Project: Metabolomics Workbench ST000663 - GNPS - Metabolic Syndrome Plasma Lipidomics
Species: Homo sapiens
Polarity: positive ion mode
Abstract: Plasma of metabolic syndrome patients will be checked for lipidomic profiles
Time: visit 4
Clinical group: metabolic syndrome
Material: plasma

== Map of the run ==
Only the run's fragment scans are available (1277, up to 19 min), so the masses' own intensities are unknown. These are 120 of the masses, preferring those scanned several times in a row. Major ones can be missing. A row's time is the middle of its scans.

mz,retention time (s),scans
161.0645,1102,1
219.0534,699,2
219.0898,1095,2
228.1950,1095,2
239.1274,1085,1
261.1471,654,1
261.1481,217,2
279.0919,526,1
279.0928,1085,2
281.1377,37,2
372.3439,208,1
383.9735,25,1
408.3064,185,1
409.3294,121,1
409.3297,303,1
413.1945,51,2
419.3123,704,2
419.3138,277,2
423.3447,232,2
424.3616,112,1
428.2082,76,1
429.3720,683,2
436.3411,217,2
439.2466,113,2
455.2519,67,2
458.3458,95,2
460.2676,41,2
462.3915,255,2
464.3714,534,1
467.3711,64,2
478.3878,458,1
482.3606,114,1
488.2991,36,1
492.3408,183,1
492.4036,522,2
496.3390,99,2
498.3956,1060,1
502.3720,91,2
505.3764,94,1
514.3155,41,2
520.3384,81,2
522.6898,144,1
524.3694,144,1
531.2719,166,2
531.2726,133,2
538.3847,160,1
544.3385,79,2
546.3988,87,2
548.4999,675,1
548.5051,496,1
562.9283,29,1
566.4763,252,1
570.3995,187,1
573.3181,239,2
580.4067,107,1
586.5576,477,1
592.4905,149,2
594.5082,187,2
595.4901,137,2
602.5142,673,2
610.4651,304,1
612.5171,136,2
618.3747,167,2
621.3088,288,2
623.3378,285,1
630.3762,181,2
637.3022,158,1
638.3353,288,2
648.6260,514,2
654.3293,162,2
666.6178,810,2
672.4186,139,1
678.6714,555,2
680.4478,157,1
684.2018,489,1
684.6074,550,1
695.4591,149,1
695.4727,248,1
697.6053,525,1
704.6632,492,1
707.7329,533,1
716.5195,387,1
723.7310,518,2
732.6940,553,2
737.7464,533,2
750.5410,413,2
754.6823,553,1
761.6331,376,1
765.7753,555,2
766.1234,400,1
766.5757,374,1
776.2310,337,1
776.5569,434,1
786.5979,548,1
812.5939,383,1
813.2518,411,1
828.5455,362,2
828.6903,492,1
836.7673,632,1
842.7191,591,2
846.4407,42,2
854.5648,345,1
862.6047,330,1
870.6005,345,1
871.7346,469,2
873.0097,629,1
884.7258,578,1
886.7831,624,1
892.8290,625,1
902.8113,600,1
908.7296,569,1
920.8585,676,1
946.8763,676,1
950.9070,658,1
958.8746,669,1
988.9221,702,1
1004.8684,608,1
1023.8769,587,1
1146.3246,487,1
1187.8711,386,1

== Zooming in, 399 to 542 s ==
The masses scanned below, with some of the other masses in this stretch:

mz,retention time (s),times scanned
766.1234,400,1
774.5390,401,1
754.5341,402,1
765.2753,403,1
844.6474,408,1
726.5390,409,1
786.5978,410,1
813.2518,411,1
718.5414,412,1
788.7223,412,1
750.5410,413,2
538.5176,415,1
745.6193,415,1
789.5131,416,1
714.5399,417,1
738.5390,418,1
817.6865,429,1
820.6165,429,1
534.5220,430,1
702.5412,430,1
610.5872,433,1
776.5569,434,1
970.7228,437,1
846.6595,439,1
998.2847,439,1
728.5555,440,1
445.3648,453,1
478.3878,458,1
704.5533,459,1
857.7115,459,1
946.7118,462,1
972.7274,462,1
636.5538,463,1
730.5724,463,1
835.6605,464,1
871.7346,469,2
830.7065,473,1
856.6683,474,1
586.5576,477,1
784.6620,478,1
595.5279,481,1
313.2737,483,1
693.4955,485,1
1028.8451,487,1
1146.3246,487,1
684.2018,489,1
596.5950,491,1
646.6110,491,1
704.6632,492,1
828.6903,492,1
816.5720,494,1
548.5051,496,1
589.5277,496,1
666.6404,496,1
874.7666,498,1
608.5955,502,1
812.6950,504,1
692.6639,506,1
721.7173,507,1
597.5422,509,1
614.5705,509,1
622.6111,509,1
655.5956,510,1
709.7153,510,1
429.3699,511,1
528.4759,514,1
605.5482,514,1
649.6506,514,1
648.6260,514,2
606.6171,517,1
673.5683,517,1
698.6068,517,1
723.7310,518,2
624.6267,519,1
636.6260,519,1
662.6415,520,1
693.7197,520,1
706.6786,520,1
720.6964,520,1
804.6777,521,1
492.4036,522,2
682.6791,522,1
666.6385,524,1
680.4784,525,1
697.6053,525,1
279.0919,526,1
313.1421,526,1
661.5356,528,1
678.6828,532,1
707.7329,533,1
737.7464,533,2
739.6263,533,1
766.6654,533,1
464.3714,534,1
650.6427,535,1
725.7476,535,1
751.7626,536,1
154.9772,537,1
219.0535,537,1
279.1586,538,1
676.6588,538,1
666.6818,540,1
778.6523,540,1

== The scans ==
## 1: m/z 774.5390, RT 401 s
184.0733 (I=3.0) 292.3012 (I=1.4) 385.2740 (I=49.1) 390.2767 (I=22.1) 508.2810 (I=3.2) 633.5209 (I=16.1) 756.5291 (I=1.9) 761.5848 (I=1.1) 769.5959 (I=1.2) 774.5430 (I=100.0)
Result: Composition C45H77NO7P+; not identified further. Class: Glycerophospholipids.
Fragment ions:
- 774.5430 C45H77NO7P+ precursor
- 508.2810 C27H43NO6P+
- 390.2767 C20H41NO4P+
- 184.0733 C5H15NO4P+

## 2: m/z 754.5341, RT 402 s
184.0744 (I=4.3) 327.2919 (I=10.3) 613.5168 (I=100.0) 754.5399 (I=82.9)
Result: PE 37:4, C42H76NO8P, [M+H]+; phosphatidylethanolamine by its class-specific fragments.
Fragment ions:
- 754.5399 C42H77NO8P+ precursor
- 613.5168 C40H69O4+

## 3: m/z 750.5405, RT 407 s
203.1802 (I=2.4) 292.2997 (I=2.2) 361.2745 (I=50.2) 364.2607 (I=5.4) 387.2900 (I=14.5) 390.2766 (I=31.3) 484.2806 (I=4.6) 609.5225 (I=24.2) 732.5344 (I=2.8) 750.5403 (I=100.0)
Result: C43H77NO7P+; most likely C43H76NO7P as [M+H]+. No structure assigned. Class: Glycerophospholipids.
Fragment ions:
- 750.5403 C43H77NO7P+ precursor
- 732.5344 C43H75NO6P+ (H2O lost)
- 484.2806 C25H43NO6P+
- 390.2766 C20H41NO4P+
- 387.2900 C25H39O3+
- 364.2607 C18H39NO4P+
- 361.2745 C23H37O3+
- 292.2997 C20H38N+
- 203.1802 C15H23+

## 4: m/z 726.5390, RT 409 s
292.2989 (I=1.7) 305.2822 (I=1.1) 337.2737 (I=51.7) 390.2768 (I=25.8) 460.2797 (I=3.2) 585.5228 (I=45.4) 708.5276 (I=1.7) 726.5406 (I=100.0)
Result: Lipid PE O-36:4 (C41H76NO7P, [M+H]+); chains and positions are not fixed.
Fragment ions:
- 726.5406 C41H77NO7P+ precursor
- 585.5228 C39H69O3+
- 390.2768 C20H41NO4P+
- 337.2737 C21H37O3+

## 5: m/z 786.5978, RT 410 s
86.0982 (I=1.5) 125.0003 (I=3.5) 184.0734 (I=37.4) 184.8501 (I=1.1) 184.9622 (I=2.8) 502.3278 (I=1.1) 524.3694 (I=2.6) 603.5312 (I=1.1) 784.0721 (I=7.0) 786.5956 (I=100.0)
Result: [M+H]+ of PC 36:2, C44H84NO8P (rule-based lipid annotation).
Fragment ions:
- 786.5956 C44H85NO8P+ precursor
- 524.3694 C26H55NO7P+
- 184.0734 C5H15NO4P+
- 125.0003 C2H6O4P+

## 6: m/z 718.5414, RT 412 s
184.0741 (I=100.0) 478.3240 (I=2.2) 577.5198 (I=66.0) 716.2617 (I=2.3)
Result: Composition C39H77NO8P+; not identified further.
Fragment ions:
- 577.5198 C37H69O4+
- 184.0741 C5H15NO4P+

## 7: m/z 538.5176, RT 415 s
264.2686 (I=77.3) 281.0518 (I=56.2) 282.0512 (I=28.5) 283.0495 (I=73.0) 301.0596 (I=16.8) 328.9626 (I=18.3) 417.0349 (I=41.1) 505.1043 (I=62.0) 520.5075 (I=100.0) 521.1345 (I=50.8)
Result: [M+H]+ of Cer 18:1;O2/16:0, C34H67NO3 (rule-based lipid annotation). Double-bond positions are not determined.
Fragment ions:
- 520.5075 C34H66NO2+ (H2O lost)
- 264.2686 C18H34N+

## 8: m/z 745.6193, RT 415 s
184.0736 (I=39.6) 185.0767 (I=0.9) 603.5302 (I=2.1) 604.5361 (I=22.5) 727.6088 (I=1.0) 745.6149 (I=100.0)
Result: [M+H]+ of SM 37:1;O2, C42H85N2O6P (rule-based lipid annotation).
Fragment ions:
- 745.6149 C42H86N2O6P+ precursor
- 184.0736 C5H15NO4P+

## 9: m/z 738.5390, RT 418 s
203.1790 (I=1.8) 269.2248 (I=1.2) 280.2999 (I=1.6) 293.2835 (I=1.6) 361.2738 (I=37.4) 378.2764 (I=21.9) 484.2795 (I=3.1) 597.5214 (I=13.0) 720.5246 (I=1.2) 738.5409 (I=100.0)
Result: C42H77NO7P+; most likely C42H76NO7P as [M+H]+. No structure assigned. Class: Glycerophospholipids.
Fragment ions:
- 738.5409 C42H77NO7P+ precursor
- 597.5214 C40H69O3+
- 378.2764 C19H41NO4P+
- 361.2738 C23H37O3+
- 293.2835 C20H37O+
- 280.2999 C19H38N+
- 203.1790 C15H23+

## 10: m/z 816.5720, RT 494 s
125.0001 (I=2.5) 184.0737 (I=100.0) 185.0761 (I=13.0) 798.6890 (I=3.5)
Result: Probably PC 36:3;O2, C44H82NO10P, as [M+H]+.
Fragment ions:
- 184.0737 C5H15NO4P+

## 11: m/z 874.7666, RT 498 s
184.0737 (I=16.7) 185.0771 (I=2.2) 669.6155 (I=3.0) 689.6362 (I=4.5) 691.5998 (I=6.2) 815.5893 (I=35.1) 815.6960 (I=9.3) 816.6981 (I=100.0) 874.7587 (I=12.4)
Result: A weak lead: SM 45:1;O2, C50H101N2O6P, [M+NH4]+.
Fragment ions:
- 816.6981 C46H95N3O6P+ (C4H10 lost)
- 815.6960 C47H96N2O6P+ (C3H9N lost)
- 691.5998 C40H84O6P+
- 689.6362 C40H86N2O4P+
- 184.0737 C5H15NO4P+

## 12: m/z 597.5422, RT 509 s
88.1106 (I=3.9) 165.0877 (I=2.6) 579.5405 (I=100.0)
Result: Composition C37H73O5+; not identified further. Another ion of the same compound would help confirm this.

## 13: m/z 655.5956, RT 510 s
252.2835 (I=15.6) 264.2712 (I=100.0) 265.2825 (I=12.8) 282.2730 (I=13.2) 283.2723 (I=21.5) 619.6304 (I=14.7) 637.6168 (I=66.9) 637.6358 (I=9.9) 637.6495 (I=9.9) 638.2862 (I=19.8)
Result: Best ion formula, uncertain: C39H79N2O5+. A better scan would help confirm this.

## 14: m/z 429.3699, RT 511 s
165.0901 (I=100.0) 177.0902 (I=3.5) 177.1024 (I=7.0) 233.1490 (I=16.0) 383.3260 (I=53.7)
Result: Best ion formula, uncertain: C29H49O2+. A better scan would help confirm this.

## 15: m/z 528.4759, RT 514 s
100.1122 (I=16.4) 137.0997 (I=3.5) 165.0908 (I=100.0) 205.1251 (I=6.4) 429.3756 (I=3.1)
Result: Best ion formula, uncertain: C35H62NO2+. Class: Prenol lipids.
Fragment ions:
- 165.0908 C10H13O2+
- 100.1122 C6H14N+

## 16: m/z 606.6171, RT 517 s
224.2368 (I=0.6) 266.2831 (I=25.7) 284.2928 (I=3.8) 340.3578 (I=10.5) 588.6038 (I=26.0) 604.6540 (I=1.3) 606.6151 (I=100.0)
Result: Composition C40H80NO2+; not identified further. Class: Sphingolipids.
Fragment ions:
- 606.6151 C40H80NO2+ precursor
- 340.3578 C22H46NO+
- 266.2831 C18H36N+
Possible structures for C40H79NO2 [M+H]+ (probability):
- N-[(E,2S,3R)-3-hydroxyoctadec-4-en-2-yl]docosanamide, CCCCCCCCCCCCCC=CC(O)C(C)NC(=O)CCCCCCCCCCCCCCCCCCCCC (0.43)
- CCCCCCCCCCCCCC=CC(O)CCNC(=O)CCCCCCCCCCCCCCCCCCCCC (in silico) (0.03)
- CCCCCCCCCCCCCC=CCC(CO)NC(=O)CCCCCCCCCCCCCCCCCCCCC (in silico) (0.03)
- something else (0.51)

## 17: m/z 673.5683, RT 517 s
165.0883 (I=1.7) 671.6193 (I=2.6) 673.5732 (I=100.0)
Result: Best ion formula, uncertain: C41H78NaO5+. Another ion of the same compound would help confirm this.

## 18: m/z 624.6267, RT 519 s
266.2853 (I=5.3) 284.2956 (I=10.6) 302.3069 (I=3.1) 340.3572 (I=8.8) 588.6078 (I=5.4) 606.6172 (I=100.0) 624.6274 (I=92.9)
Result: Lipid Cer 40:0;O2 (C40H81NO3, [M+H]+); chains and positions are not fixed.
Fragment ions:
- 624.6274 C40H82NO3+ precursor
- 606.6172 C40H80NO2+ (H2O lost)
- 588.6078 C40H78NO+ (2 H2O lost)
- 340.3572 C22H46NO+
- 284.2956 C18H38NO+
- 266.2853 C18H36N+

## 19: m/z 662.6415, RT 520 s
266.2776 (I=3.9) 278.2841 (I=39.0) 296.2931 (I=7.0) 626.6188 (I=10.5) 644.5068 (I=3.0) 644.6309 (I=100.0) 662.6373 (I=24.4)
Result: A weak lead: Cer 43:2;O2, C43H83NO3, [M+H]+.
Fragment ions:
- 644.6309 C43H82NO2+ (H2O lost)
- 278.2841 C19H36N+

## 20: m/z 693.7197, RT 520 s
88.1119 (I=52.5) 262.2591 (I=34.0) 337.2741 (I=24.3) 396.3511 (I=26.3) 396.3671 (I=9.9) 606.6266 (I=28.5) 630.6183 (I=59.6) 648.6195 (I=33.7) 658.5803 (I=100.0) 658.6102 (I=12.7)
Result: Reads as inorganic or metal-containing ion. A better scan would help confirm this.

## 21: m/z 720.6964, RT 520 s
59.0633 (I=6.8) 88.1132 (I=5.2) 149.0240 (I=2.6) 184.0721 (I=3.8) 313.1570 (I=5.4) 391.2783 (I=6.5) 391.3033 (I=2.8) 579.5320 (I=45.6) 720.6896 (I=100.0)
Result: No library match. Candidate ion formulas, none certain: C45H90N3O3+ 0.30. Small ions: 88.1132 C5H14N+.

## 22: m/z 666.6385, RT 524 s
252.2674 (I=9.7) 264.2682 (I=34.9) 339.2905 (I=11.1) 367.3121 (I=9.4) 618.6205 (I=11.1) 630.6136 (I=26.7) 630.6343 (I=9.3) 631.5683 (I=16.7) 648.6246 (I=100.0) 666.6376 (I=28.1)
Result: Best ion formula, uncertain: C42H84NO4+. Another ion of the same compound would help confirm this.

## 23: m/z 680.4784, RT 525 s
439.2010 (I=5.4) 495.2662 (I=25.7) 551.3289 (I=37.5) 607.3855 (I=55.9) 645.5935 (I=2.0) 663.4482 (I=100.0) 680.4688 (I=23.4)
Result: Best ion formula, uncertain: C42H67NO4P+. The call may need more than this one scan.

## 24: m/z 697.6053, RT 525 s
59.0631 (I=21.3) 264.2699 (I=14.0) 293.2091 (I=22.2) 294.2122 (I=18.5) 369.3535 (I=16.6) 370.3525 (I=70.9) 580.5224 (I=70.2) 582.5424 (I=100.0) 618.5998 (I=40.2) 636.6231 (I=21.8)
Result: Best ion formula, uncertain: C41H81N2O6+. Another ion of the same compound would help confirm this.

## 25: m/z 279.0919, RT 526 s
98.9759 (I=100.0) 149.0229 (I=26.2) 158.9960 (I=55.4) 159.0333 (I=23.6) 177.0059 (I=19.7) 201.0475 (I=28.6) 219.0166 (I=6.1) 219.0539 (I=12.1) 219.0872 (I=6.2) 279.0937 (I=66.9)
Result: Composition C18H16OP+; not identified further. Much of the strong signal is not assigned to this ion.

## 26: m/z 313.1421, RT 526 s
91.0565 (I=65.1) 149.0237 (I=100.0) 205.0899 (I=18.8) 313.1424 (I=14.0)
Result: [M+H]+ of C19H20O4; probably Benzyl butyl phthalate, CCCCOC(=O)c1ccccc1C(=O)OCc1ccccc1 or a near isomer. Class: Benzene and substituted derivatives. A better scan would help confirm this.
Fragment ions:
- 313.1424 C19H21O4+ precursor
- 149.0237 C8H5O3+

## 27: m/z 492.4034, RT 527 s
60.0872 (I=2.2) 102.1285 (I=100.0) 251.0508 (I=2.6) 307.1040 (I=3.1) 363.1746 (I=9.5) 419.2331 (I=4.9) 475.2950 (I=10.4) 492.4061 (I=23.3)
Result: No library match. Candidate ion formulas, none certain: C30H54NO4+ 0.43. Small ions: 102.1285 C6H16N+.

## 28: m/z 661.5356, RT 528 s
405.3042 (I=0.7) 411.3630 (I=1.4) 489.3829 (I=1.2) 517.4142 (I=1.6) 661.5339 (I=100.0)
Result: Best ion formula, uncertain: C39H74NaO6+. A better scan would help confirm this.

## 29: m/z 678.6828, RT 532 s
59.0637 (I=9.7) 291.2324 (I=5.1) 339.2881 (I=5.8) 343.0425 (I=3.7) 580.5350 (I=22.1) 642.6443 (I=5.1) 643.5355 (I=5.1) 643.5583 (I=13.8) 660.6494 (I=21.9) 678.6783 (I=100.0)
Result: Reads as inorganic or metal-containing ion.

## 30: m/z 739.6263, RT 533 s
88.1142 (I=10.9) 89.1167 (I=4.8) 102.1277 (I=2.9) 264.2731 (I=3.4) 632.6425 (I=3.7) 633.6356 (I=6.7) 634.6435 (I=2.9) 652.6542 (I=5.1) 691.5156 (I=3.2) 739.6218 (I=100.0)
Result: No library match. Formula: undetermined. Small ions: 102.1277 C6H16N+.

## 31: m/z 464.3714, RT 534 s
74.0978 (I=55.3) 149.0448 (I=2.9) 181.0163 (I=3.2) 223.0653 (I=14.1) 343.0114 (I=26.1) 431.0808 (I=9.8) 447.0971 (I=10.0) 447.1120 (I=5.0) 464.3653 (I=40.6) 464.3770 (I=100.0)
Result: Best ion formula, uncertain: C28H50NO4+. A better scan would help confirm this.

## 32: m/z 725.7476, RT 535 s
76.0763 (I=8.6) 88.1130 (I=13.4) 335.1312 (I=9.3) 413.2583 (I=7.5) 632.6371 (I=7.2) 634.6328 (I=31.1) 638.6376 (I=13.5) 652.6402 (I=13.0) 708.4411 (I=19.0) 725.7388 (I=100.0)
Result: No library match. Formula: undetermined. Small ions: 88.1130 C5H14N+, 76.0763 C3H10NO+.

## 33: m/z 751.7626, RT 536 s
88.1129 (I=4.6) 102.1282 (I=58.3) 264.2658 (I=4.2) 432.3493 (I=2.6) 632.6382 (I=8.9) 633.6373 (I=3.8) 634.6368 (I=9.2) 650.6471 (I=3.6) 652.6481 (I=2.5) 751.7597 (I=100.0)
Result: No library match. Candidate ion formulas, none certain: C48H99N2O3+ 0.26. Small ions: 102.1282 C6H16N+, 88.1129 C5H14N+.

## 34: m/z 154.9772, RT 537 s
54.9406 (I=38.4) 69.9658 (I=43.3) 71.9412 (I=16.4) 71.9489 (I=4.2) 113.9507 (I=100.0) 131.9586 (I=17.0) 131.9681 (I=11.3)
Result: Reads as inorganic or metal-containing ion.

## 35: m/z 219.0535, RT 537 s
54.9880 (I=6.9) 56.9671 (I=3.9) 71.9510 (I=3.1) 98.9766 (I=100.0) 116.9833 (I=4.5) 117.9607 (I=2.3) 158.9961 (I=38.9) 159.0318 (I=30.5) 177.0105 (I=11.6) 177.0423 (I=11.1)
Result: Reads as metal adduct ion.

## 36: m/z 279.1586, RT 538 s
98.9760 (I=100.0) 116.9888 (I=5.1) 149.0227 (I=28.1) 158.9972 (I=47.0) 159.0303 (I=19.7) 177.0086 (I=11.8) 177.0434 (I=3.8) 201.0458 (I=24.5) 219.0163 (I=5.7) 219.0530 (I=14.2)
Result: Probably not a sample metabolite as such: calcium adduct ion, CaC10H27N2O4+.

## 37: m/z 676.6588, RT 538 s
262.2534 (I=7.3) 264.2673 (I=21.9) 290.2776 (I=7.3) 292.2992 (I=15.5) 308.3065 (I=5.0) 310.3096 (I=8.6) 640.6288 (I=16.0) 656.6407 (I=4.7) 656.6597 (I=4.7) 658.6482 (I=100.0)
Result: A weak lead: Cer 44:2;O2, C44H85NO3, [M+H]+.
Fragment ions:
- 658.6482 C44H84NO2+ (H2O lost)
- 310.3096 C20H40NO+
- 292.2992 C20H38N+
- 264.2673 C18H34N+
- 262.2534 C18H32N+

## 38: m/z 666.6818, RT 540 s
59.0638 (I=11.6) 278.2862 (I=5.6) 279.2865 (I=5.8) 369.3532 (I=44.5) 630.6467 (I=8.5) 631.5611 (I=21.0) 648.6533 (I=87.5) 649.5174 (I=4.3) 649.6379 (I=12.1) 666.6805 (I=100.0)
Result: Reads as inorganic or metal-containing ion. A better scan would help confirm this.

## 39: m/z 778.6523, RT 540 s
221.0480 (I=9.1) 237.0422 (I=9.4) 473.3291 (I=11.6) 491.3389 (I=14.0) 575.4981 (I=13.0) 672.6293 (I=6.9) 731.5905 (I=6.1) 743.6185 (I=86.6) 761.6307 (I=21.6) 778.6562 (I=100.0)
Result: Best ion formula, uncertain: C47H88NO7+.
Fragment ions:
- 778.6562 C47H88NO7+ precursor
- 761.6307 C47H85O7+ (NH3 lost)
- 743.6185 C47H83O6+ (H2O + NH3 lost)
- 672.6293 C44H82NO3+

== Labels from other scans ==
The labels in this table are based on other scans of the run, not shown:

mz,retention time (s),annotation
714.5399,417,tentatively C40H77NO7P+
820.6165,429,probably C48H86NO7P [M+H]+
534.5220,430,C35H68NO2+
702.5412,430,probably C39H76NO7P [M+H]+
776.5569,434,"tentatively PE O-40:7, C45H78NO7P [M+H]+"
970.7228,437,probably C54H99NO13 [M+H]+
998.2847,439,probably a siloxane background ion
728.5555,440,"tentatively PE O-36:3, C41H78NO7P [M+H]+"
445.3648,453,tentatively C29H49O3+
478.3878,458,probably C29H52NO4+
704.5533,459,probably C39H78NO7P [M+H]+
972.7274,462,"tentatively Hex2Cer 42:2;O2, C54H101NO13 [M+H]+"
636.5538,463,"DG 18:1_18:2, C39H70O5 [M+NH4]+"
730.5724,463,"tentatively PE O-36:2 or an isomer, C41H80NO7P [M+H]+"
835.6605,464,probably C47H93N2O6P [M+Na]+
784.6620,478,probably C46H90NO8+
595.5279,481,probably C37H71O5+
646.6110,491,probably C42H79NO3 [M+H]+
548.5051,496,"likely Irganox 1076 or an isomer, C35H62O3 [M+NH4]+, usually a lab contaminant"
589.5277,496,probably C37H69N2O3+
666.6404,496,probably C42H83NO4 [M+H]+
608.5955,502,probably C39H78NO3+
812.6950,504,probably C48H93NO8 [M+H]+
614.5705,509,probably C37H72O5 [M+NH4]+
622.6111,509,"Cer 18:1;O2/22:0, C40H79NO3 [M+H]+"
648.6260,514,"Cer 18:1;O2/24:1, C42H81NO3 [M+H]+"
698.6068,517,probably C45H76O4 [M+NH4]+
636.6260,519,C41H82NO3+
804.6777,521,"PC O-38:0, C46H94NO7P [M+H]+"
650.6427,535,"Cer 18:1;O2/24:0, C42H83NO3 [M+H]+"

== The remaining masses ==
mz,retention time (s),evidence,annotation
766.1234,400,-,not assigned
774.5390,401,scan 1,C45H77NO7P+
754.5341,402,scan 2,"PE 37:4, C42H76NO8P [M+H]+"
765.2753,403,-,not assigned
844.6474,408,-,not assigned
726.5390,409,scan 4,"PE O-36:4, C41H76NO7P [M+H]+"
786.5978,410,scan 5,"PC 36:2, C44H84NO8P [M+H]+"
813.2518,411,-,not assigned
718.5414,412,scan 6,C39H77NO8P+
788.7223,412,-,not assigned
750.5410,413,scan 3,probably C43H76NO7P [M+H]+
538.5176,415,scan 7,"Cer 18:1;O2/16:0, C34H67NO3 [M+H]+"
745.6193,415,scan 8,"SM 37:1;O2, C42H85N2O6P [M+H]+"
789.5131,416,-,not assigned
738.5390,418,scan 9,probably C42H76NO7P [M+H]+
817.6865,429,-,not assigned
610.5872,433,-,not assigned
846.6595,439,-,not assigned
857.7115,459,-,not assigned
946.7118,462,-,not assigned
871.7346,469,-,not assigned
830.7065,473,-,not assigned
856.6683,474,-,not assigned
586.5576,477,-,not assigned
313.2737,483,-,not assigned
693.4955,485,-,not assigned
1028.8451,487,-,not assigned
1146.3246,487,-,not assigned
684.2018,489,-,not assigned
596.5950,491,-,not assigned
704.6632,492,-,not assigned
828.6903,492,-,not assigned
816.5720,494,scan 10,"likely PC 36:3;O2, C44H82NO10P [M+H]+"
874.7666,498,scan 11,"tentatively SM 45:1;O2, C50H101N2O6P [M+NH4]+"
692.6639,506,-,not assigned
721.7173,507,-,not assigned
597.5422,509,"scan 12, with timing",probably [M+H]+ of the molecule that gives 614.5705 (C37H72O5)
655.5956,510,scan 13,tentatively C39H79N2O5+
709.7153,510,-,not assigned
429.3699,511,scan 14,tentatively C29H49O2+
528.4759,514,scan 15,tentatively C35H62NO2+
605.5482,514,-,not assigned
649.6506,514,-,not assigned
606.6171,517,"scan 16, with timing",probably [M+H-H2O]+ of the molecule that gives 624.6267 (Cer 40:0;O2)
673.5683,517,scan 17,tentatively C41H78NaO5+
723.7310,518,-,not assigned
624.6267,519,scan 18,"Cer 40:0;O2, C40H81NO3 [M+H]+"
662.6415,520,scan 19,"tentatively Cer 43:2;O2, C43H83NO3 [M+H]+"
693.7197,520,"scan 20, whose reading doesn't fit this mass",not assigned
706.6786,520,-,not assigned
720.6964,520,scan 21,not assigned
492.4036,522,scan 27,not assigned
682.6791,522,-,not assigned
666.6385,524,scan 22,tentatively C42H84NO4+
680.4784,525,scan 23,tentatively C42H67NO4P+
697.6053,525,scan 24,tentatively C41H81N2O6+
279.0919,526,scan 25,probably C18H16OP+ (the spectrum may be mixed)
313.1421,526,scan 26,"likely Benzyl butyl phthalate or an isomer, C19H20O4 [M+H]+, usually a lab contaminant"
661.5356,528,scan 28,tentatively C39H74NaO6+
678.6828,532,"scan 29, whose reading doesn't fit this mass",not assigned
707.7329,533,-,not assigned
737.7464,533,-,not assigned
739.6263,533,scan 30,not assigned
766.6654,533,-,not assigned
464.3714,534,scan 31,tentatively C28H50NO4+
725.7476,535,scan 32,not assigned
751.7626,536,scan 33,not assigned
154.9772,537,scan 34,probably an inorganic or metal-containing ion
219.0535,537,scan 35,probably a metal adduct ion
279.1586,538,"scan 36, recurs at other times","probably a calcium adduct ion (perhaps background, or a peak's tail)"
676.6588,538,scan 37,"tentatively Cer 44:2;O2, C44H85NO3 [M+H]+"
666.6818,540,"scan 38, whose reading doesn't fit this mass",not assigned
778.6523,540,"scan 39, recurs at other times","tentatively C47H88NO7+ (perhaps background, or a peak's tail)"

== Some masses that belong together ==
- At 509 s, 2 masses probably come from one molecule, C37H72O5: 614.5705 [M+NH4]+ and 597.5422 [M+H]+.
- At 519 s, 2 masses probably come from one molecule, Cer 40:0;O2 (C40H81NO3): 624.6267 [M+H]+ and 606.6171 [M+H-H2O]+.